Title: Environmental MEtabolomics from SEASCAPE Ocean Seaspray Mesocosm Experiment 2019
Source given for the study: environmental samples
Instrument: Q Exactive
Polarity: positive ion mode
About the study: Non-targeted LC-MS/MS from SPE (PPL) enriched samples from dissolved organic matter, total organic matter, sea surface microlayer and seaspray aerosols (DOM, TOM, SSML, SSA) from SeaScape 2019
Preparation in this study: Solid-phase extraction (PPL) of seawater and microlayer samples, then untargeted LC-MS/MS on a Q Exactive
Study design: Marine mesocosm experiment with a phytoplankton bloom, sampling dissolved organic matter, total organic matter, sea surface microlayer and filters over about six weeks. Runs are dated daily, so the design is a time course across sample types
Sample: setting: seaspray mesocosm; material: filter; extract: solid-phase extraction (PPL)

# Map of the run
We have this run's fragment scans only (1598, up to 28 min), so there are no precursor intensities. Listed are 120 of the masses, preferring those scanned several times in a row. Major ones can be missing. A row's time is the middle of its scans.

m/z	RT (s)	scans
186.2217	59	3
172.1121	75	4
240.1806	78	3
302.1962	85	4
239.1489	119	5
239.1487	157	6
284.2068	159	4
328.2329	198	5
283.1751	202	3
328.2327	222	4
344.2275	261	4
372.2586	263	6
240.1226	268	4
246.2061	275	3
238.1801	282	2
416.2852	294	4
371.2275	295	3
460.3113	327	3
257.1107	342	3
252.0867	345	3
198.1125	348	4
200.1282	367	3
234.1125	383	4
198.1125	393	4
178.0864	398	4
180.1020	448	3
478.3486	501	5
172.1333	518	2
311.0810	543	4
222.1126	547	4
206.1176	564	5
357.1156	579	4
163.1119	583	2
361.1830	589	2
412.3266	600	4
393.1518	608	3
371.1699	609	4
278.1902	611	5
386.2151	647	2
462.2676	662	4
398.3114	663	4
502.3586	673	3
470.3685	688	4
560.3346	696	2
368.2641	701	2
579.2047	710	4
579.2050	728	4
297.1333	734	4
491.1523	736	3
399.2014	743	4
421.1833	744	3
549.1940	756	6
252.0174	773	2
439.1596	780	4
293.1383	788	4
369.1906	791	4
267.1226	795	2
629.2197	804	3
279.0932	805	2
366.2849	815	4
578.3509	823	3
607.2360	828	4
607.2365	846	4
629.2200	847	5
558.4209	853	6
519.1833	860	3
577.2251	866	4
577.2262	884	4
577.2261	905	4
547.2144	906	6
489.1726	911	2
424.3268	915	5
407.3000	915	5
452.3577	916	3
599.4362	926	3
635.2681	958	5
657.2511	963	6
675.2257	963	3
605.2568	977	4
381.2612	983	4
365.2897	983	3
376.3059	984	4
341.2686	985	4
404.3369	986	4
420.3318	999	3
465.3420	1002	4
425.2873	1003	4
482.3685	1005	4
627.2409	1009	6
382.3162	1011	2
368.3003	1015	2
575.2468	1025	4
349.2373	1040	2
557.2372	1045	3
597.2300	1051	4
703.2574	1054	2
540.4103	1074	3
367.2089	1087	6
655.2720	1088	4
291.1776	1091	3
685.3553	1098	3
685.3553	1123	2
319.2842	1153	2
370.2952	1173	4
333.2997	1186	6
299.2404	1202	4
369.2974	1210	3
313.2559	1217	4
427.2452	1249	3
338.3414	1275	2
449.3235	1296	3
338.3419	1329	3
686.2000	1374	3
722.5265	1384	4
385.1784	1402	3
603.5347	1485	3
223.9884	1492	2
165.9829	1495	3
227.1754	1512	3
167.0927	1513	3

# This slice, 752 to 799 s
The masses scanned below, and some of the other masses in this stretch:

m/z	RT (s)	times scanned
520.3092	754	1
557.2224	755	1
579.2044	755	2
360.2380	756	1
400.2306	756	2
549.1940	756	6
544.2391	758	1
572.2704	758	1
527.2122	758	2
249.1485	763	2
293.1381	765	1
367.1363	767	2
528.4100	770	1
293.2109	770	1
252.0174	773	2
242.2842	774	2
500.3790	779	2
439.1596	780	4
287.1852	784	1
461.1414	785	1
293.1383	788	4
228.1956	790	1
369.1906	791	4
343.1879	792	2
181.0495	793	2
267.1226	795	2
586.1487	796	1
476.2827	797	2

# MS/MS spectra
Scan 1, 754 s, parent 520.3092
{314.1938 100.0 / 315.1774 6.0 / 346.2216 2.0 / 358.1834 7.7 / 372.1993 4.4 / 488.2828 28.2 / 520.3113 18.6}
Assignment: Mass differences fit CH4O to 488.2828. Tentative formulas, best first: C29H46NO5S+, score 0.61; C23H47NNaO10+, score 0.39. The first would be C29H45NO5S as [M+H]+. Assuming C29H46NO5S+: fragments: 488.2828 C28H42NO4S+, 372.1993 C22H30NO2S+, 358.1834 C21H28NO2S+, 315.1774 C20H27OS+, 314.1938 C20H28NS+.

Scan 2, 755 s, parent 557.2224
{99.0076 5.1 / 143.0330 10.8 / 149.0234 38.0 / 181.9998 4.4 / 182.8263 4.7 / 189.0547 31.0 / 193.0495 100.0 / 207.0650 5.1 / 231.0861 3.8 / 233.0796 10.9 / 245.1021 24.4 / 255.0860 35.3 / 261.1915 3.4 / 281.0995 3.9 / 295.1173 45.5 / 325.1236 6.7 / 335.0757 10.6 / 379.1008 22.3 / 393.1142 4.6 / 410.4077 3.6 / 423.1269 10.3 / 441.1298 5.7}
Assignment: Best ion formula, uncertain: C26H37O13+. Estimated probability 0.67.
Peak formulas, by exact mass:
- 99.0076 C4H3O3+
- 143.0330 C6H7O4+
- 149.0234 C8H5O3+
- 189.0547 C11H9O3+
- 193.0495 C10H9O4+
- 207.0650 C11H11O4+
- 245.1021 C11H17O6+
- 255.0860 C12H15O6+
- 295.1173 C15H19O6+
- 335.0757 C16H15O8+
- 379.1008 C18H19O9+
- 423.1269 C20H23O10+

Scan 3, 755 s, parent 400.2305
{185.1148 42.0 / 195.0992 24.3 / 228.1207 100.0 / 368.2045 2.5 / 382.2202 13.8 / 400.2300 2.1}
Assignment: C18H35NNaO7+; most likely C18H35NO7 as [M+Na]+. No structure assigned. Estimated probability 0.83.
Peak formulas, by exact mass:
- 185.1148 C8H18NaO3+
- 195.0992 C9H16NaO3+
- 228.1207 C9H19NNaO4+
- 382.2202 C18H33NNaO6+ (loss of H2O)
- 400.2300 precursor

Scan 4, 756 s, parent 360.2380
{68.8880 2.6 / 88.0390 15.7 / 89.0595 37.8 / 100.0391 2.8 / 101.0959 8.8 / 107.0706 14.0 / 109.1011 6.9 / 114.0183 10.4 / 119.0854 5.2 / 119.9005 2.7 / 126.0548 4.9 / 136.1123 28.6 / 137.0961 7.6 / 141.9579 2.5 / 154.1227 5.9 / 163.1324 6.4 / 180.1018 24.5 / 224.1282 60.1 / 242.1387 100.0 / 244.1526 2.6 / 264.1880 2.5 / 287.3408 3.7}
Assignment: C18H34NO6+; most likely C18H33NO6 as [M+H]+. No structure assigned. Estimated probability 0.89.
Peak formulas, by exact mass:
- 88.0390 C3H6NO2+
- 89.0595 C4H9O2+
- 101.0959 C6H13O+
- 107.0706 C4H11O3+
- 109.1011 C8H13+
- 114.0183 C4H4NO3+
- 119.0854 C9H11+
- 126.0548 C6H8NO2+
- 136.1123 C9H14N+
- 137.0961 C9H13O+
- 154.1227 C9H16NO+
- 163.1324 C8H19O3+
- 180.1018 C10H14NO2+
- 242.1387 C12H20NO4+
Ranked candidates for C18H33NO6 [M+H]+:
- CCCCOCCOCCOC(=O)NCC1(CC(=O)O)CCCCC1 (in silico) (11%)
- something else (89%)

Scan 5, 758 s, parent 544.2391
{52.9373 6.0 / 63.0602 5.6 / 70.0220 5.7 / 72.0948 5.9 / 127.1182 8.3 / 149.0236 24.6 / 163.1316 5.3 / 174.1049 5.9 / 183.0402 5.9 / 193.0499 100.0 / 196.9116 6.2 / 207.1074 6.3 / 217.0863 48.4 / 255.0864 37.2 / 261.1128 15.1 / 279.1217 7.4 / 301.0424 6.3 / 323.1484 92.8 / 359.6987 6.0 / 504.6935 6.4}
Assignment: C25H38NO12+; most likely C25H34O12 as [M+NH4]+. No structure assigned. Estimated probability 0.84.
Peak formulas, by exact mass:
- 149.0236 C8H5O3+
- 193.0499 C10H9O4+
- 217.0863 C13H13O3+
- 255.0864 C12H15O6+
- 261.1128 C15H17O4+
- 279.1217 C15H19O5+
- 323.1484 C17H23O6+

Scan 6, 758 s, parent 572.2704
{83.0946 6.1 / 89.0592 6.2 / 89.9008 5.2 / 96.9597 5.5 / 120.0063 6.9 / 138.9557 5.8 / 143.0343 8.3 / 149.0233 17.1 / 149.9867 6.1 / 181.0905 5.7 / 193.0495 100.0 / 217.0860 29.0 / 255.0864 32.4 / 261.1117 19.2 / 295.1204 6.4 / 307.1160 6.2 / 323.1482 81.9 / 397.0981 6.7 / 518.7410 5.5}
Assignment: Best ion formula, uncertain: C27H42NO12+. Estimated probability 0.51.
Peak formulas, by exact mass:
- 89.0592 C4H9O2+
- 143.0343 C6H7O4+
- 149.0233 C8H5O3+
- 193.0495 C10H9O4+
- 217.0860 C13H13O3+
- 255.0864 C12H15O6+
- 261.1117 C15H17O4+
- 323.1482 C17H23O6+

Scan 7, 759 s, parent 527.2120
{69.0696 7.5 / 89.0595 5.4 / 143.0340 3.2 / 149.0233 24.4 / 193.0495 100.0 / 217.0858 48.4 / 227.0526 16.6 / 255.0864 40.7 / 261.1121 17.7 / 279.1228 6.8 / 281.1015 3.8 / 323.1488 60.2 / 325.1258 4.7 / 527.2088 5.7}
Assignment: Comes out with scan 5, and together they fit one molecule, C25H34O12, as [M+NH4]+ there and [M+H]+ here. The ion is then C25H35O12+.
Peak formulas, by exact mass:
- 69.0696 C5H9+
- 89.0595 C4H9O2+
- 149.0233 C8H5O3+
- 193.0495 C10H9O4+
- 217.0858 C13H13O3+
- 255.0864 C12H15O6+
- 261.1121 C15H17O4+
- 279.1228 C15H19O5+
- 323.1488 C17H23O6+
- 527.2088 precursor

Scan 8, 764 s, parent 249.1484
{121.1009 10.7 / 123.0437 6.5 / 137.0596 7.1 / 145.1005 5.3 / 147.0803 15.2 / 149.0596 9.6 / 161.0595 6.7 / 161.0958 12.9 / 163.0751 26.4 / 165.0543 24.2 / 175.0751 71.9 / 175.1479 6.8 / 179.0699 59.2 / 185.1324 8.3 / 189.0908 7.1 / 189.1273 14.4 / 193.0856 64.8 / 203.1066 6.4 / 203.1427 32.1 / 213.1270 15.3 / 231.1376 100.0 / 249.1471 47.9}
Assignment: C15H21O3+; most likely C15H20O3 as [M+H]+. No structure assigned. Estimated probability 0.74.
Peak formulas, by exact mass:
- 121.1009 C9H13+
- 123.0437 C7H7O2+
- 137.0596 C8H9O2+
- 145.1005 C11H13+
- 147.0803 C10H11O+
- 149.0596 C9H9O2+
- 161.0595 C10H9O2+ (loss of C5H12O)
- 161.0958 C11H13O+ (loss of C4H8O2)
- 163.0751 C10H11O2+ (loss of C5H10O)
- 165.0543 C9H9O3+ (loss of C6H12)
- 175.0751 C11H11O2+ (loss of C4H10O)
- 175.1479 C13H19+ (loss of C2H2O3)
- 179.0699 C10H11O3+ (loss of C5H10)
- 185.1324 C14H17+ (loss of CH2O2 + H2O)
- 189.0908 C12H13O2+ (loss of C3H8O)
- 189.1273 C13H17O+ (loss of C2H4O2)
- 193.0856 C11H13O3+ (loss of C4H8)
- 203.1066 C13H15O2+ (loss of C2H6O)
- 203.1427 C14H19O+ (loss of CH2O2)
- 213.1270 C15H17O+ (loss of 2 H2O)
- 231.1376 C15H19O2+ (loss of H2O)
- 249.1471 precursor

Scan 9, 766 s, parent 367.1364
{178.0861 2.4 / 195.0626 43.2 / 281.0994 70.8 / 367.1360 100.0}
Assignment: The ion is C16H24NaO8+. Estimated probability 0.97.
Peak formulas, by exact mass:
- 195.0626 C8H12NaO4+
- 281.0994 C12H18NaO6+ (loss of C4H6O2)
- 367.1360 precursor

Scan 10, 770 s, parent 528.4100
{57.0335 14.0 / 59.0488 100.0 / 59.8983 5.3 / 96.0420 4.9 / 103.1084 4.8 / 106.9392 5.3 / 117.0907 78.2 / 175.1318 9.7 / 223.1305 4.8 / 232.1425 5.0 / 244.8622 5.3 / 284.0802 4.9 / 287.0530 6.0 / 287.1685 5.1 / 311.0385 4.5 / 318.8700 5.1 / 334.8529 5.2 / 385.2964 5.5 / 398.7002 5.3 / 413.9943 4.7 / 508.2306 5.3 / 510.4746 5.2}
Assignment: C26H58NO9+; most likely C26H54O9 as [M+NH4]+. No structure assigned. Estimated probability 0.87. Class: Organooxygen compounds. This scan alone may not settle the call.
Peak formulas, by exact mass:
- 57.0335 C3H5O+
- 59.0488 C3H7O+
- 117.0907 C6H13O2+
- 175.1318 C9H19O3+
Ranked candidates for C26H54O9 [M+NH4]+:
- CCOC(C)COC(C)COC(C)COC(C)COC(C)COC(C)COC(C)COC(C)CO (35%)
- CCOCC(C)OCC(C)OCC(C)OCC(C)OCC(C)OCC(C)OCC(C)OCC(C)O (20%)
- something else (45%)

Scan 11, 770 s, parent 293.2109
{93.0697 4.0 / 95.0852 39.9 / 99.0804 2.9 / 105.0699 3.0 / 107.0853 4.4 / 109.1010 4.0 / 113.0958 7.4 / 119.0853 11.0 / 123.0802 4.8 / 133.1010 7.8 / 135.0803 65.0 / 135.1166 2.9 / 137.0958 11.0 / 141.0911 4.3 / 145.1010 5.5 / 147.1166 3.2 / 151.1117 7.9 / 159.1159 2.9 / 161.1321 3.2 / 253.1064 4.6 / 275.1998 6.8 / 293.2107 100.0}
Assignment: The ion is C18H29O3+. Estimated probability 1.00.
Peak formulas, by exact mass:
- 93.0697 C7H9+
- 95.0852 C7H11+
- 99.0804 C6H11O+
- 105.0699 C8H9+
- 107.0853 C8H11+
- 109.1010 C8H13+
- 113.0958 C7H13O+
- 119.0853 C9H11+
- 123.0802 C8H11O+
- 133.1010 C10H13+
- 135.0803 C9H11O+
- 135.1166 C10H15+
- 137.0958 C9H13O+
- 141.0911 C8H13O2+
- 145.1010 C11H13+
- 147.1166 C11H15+
- 151.1117 C10H15O+
- 159.1159 C12H15+
- 161.1321 C12H17+
- 275.1998 C18H27O2+ (loss of H2O)
- 293.2107 precursor

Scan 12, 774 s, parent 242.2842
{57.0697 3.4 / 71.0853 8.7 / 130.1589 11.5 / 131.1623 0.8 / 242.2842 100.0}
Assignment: The ion is C16H36N+. Estimated probability 1.00. Class: Organonitrogen compounds.
Peak formulas, by exact mass:
- 57.0697 C4H9+
- 71.0853 C5H11+
- 130.1589 C8H20N+
- 242.2842 precursor

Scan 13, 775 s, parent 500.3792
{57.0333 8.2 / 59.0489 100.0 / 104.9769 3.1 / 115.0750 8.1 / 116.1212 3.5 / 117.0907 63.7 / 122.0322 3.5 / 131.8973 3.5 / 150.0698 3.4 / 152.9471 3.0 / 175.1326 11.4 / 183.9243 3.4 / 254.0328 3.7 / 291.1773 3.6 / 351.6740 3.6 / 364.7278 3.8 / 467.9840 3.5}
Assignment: [M+NH4]+ of C24H50O9, probably PPG (8), CC(O)COC(C)COC(C)COC(C)COC(C)COC(C)COC(C)COC(C)CO. Estimated probability 0.71. Class: Organooxygen compounds.
Peak formulas, by exact mass:
- 57.0333 C3H5O+
- 59.0489 C3H7O+
- 115.0750 C6H11O2+
- 117.0907 C6H13O2+
- 175.1326 C9H19O3+
Ranked candidates for C24H50O9 [M+NH4]+:
- PPG (8), CC(O)COC(C)COC(C)COC(C)COC(C)COC(C)COC(C)COC(C)CO (71%)
- CC(O)COC(C)COC(C)COC(C)COCC(C)OCC(C)OCC(C)OCC(C)O (6%)
- something else (23%)

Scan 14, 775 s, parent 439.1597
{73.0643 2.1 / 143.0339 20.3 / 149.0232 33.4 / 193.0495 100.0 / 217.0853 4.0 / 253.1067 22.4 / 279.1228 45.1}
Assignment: C21H27O10+; most likely C21H26O10 as [M+H]+. No structure assigned. Estimated probability 0.77.
Peak formulas, by exact mass:
- 143.0339 C6H7O4+
- 149.0232 C8H5O3+
- 193.0495 C10H9O4+
- 253.1067 C13H17O5+
- 279.1228 C15H19O5+

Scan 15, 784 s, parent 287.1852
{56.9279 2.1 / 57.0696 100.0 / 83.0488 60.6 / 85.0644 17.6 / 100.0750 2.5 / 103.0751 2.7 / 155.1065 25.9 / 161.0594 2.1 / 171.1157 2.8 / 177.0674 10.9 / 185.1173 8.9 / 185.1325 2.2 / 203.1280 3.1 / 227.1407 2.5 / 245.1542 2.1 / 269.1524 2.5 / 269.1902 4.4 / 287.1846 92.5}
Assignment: The ion is C15H27O5+. Estimated probability 0.93.
Peak formulas, by exact mass:
- 57.0696 C4H9+
- 83.0488 C5H7O+
- 85.0644 C5H9O+
- 155.1065 C9H15O2+
- 185.1173 C10H17O3+
- 287.1846 precursor

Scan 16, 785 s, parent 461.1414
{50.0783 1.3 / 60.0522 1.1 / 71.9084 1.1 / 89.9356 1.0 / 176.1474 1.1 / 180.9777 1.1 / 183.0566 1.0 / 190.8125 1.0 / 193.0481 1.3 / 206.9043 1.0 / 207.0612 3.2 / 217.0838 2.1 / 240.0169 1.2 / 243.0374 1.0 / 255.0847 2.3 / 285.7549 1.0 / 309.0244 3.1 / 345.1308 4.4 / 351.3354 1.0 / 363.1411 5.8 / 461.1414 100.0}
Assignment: Elutes with scan 14, and the two masses fit one molecule, C21H26O10, as [M+H]+ there and [M+Na]+ here. That would make the ion C21H26NaO10+.

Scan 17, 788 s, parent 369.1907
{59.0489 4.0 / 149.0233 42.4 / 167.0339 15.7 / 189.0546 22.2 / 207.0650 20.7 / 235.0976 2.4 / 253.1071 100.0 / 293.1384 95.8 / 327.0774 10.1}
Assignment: Best ion formula, uncertain: C19H29O7+. Estimated probability 0.84.
Peak formulas, by exact mass:
- 59.0489 C3H7O+
- 149.0233 C8H5O3+
- 167.0339 C8H7O4+
- 189.0546 C11H9O3+
- 207.0650 C11H11O4+
- 253.1071 C13H17O5+
- 293.1384 C16H21O5+ (loss of C3H8O2)

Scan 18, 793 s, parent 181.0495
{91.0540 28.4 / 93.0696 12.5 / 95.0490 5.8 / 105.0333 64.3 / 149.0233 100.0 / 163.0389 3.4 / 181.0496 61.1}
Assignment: The ion is C9H9O4+. Estimated probability 1.00.
Peak formulas, by exact mass:
- 91.0540 C7H7+ (loss of C2H2O4)
- 93.0696 C7H9+ (loss of C2O4)
- 95.0490 C6H7O+ (loss of C3H2O3)
- 105.0333 C7H5O+ (loss of C2H4O3)
- 149.0233 C8H5O3+ (loss of CH4O)
- 181.0496 precursor

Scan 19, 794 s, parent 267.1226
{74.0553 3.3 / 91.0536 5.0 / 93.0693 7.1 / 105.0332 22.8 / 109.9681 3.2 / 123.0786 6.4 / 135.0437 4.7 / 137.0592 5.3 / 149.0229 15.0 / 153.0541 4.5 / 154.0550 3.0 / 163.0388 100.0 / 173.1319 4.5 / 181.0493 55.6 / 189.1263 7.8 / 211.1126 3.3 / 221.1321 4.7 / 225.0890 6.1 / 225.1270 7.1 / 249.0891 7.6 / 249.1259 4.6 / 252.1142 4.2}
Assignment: C14H19O5+; most likely C14H18O5 as [M+H]+. No structure assigned. Estimated probability 0.96.
Peak formulas, by exact mass:
- 91.0536 C7H7+
- 93.0693 C7H9+
- 105.0332 C7H5O+
- 135.0437 C8H7O2+
- 137.0592 C8H9O2+
- 149.0229 C8H5O3+
- 153.0541 C8H9O3+
- 163.0388 C9H7O3+
- 181.0493 C9H9O4+ (loss of C5H10O)
- 189.1263 C13H17O+ (loss of CH2O4)

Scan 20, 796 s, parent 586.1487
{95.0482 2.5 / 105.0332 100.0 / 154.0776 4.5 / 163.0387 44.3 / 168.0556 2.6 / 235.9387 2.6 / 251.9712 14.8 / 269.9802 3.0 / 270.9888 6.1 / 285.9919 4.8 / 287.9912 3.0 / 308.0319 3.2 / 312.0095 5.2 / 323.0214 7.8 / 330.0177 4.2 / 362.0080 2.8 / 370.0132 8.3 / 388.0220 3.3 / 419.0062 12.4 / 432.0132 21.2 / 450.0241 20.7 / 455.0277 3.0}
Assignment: Tentative formulas, best first: C21H29N3NaO15+, score 0.10.

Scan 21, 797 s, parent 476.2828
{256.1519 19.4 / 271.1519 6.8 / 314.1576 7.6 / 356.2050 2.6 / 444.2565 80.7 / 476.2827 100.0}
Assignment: Mass differences fit CH4O to 444.2565. Tentative formulas, best first: C21H43NNaO9+, score 0.51. The first would be C21H43NO9 as [M+Na]+. Assuming C21H43NNaO9+: fragment formulas: 444.2565 C20H39NNaO8+, 314.1576 C13H25NNaO6+, 271.1519 C12H24NaO5+, 256.1519 C11H23NNaO4+.

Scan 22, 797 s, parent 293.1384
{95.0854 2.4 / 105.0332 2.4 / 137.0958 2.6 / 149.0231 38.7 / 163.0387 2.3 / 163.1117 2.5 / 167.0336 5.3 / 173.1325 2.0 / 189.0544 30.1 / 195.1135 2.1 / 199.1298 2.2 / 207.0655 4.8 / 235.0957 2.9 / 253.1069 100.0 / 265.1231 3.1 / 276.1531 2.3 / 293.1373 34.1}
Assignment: Best ion formula, uncertain: C16H21O5+. Estimated probability 0.78.
Peak formulas, by exact mass:
- 149.0231 C8H5O3+
- 167.0336 C8H7O4+
- 189.0544 C11H9O3+
- 207.0655 C11H11O4+ (loss of C5H10O)
- 253.1069 C13H17O5+ (loss of C3H4)
- 293.1373 precursor

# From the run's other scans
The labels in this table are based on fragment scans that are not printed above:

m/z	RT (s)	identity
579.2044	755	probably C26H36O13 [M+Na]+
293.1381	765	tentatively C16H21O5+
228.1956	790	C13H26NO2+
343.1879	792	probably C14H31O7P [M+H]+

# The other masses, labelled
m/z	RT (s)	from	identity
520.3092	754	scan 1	unassigned
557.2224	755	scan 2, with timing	probably [M+H]+ of the molecule that gives 579.2044 (C26H36O13)
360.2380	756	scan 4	probably C18H33NO6 [M+H]+
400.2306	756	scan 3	probably C18H35NO7 [M+Na]+
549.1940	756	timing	probably [M+Na]+ of the molecule that gives 544.2391 (C25H34O12)
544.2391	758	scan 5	probably C25H34O12 [M+NH4]+
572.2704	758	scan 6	tentatively C27H42NO12+
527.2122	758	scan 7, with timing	probably [M+H]+ of the molecule that gives 544.2391 (C25H34O12)
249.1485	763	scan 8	probably C15H20O3 [M+H]+
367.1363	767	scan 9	C16H24NaO8+
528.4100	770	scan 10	probably C26H54O9 [M+NH4]+
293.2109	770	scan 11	C18H29O3+
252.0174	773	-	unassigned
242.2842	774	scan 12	C16H36N+
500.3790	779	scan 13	likely PPG (8), C24H50O9 [M+NH4]+, usually a lab contaminant
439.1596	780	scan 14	probably C21H26O10 [M+H]+
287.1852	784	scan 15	C15H27O5+
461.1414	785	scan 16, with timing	probably [M+Na]+ of the molecule that gives 439.1596 (C21H26O10)
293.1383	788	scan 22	tentatively C16H21O5+
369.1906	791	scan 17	tentatively C19H29O7+
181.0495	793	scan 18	C9H9O4+
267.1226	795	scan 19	probably C14H18O5 [M+H]+
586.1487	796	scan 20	unassigned
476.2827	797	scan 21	unassigned

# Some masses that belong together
- At 755 s, 2 masses probably come from one molecule, C26H36O13: 579.2044 [M+Na]+ and 557.2224 [M+H]+.
- At 758 s, 3 masses probably come from one molecule, C25H34O12: 544.2391 [M+NH4]+, 527.2122 [M+H]+ and 549.1940 [M+Na]+.
- At 780 s, 2 masses probably come from one molecule, C21H26O10: 439.1596 [M+H]+ and 461.1414 [M+Na]+.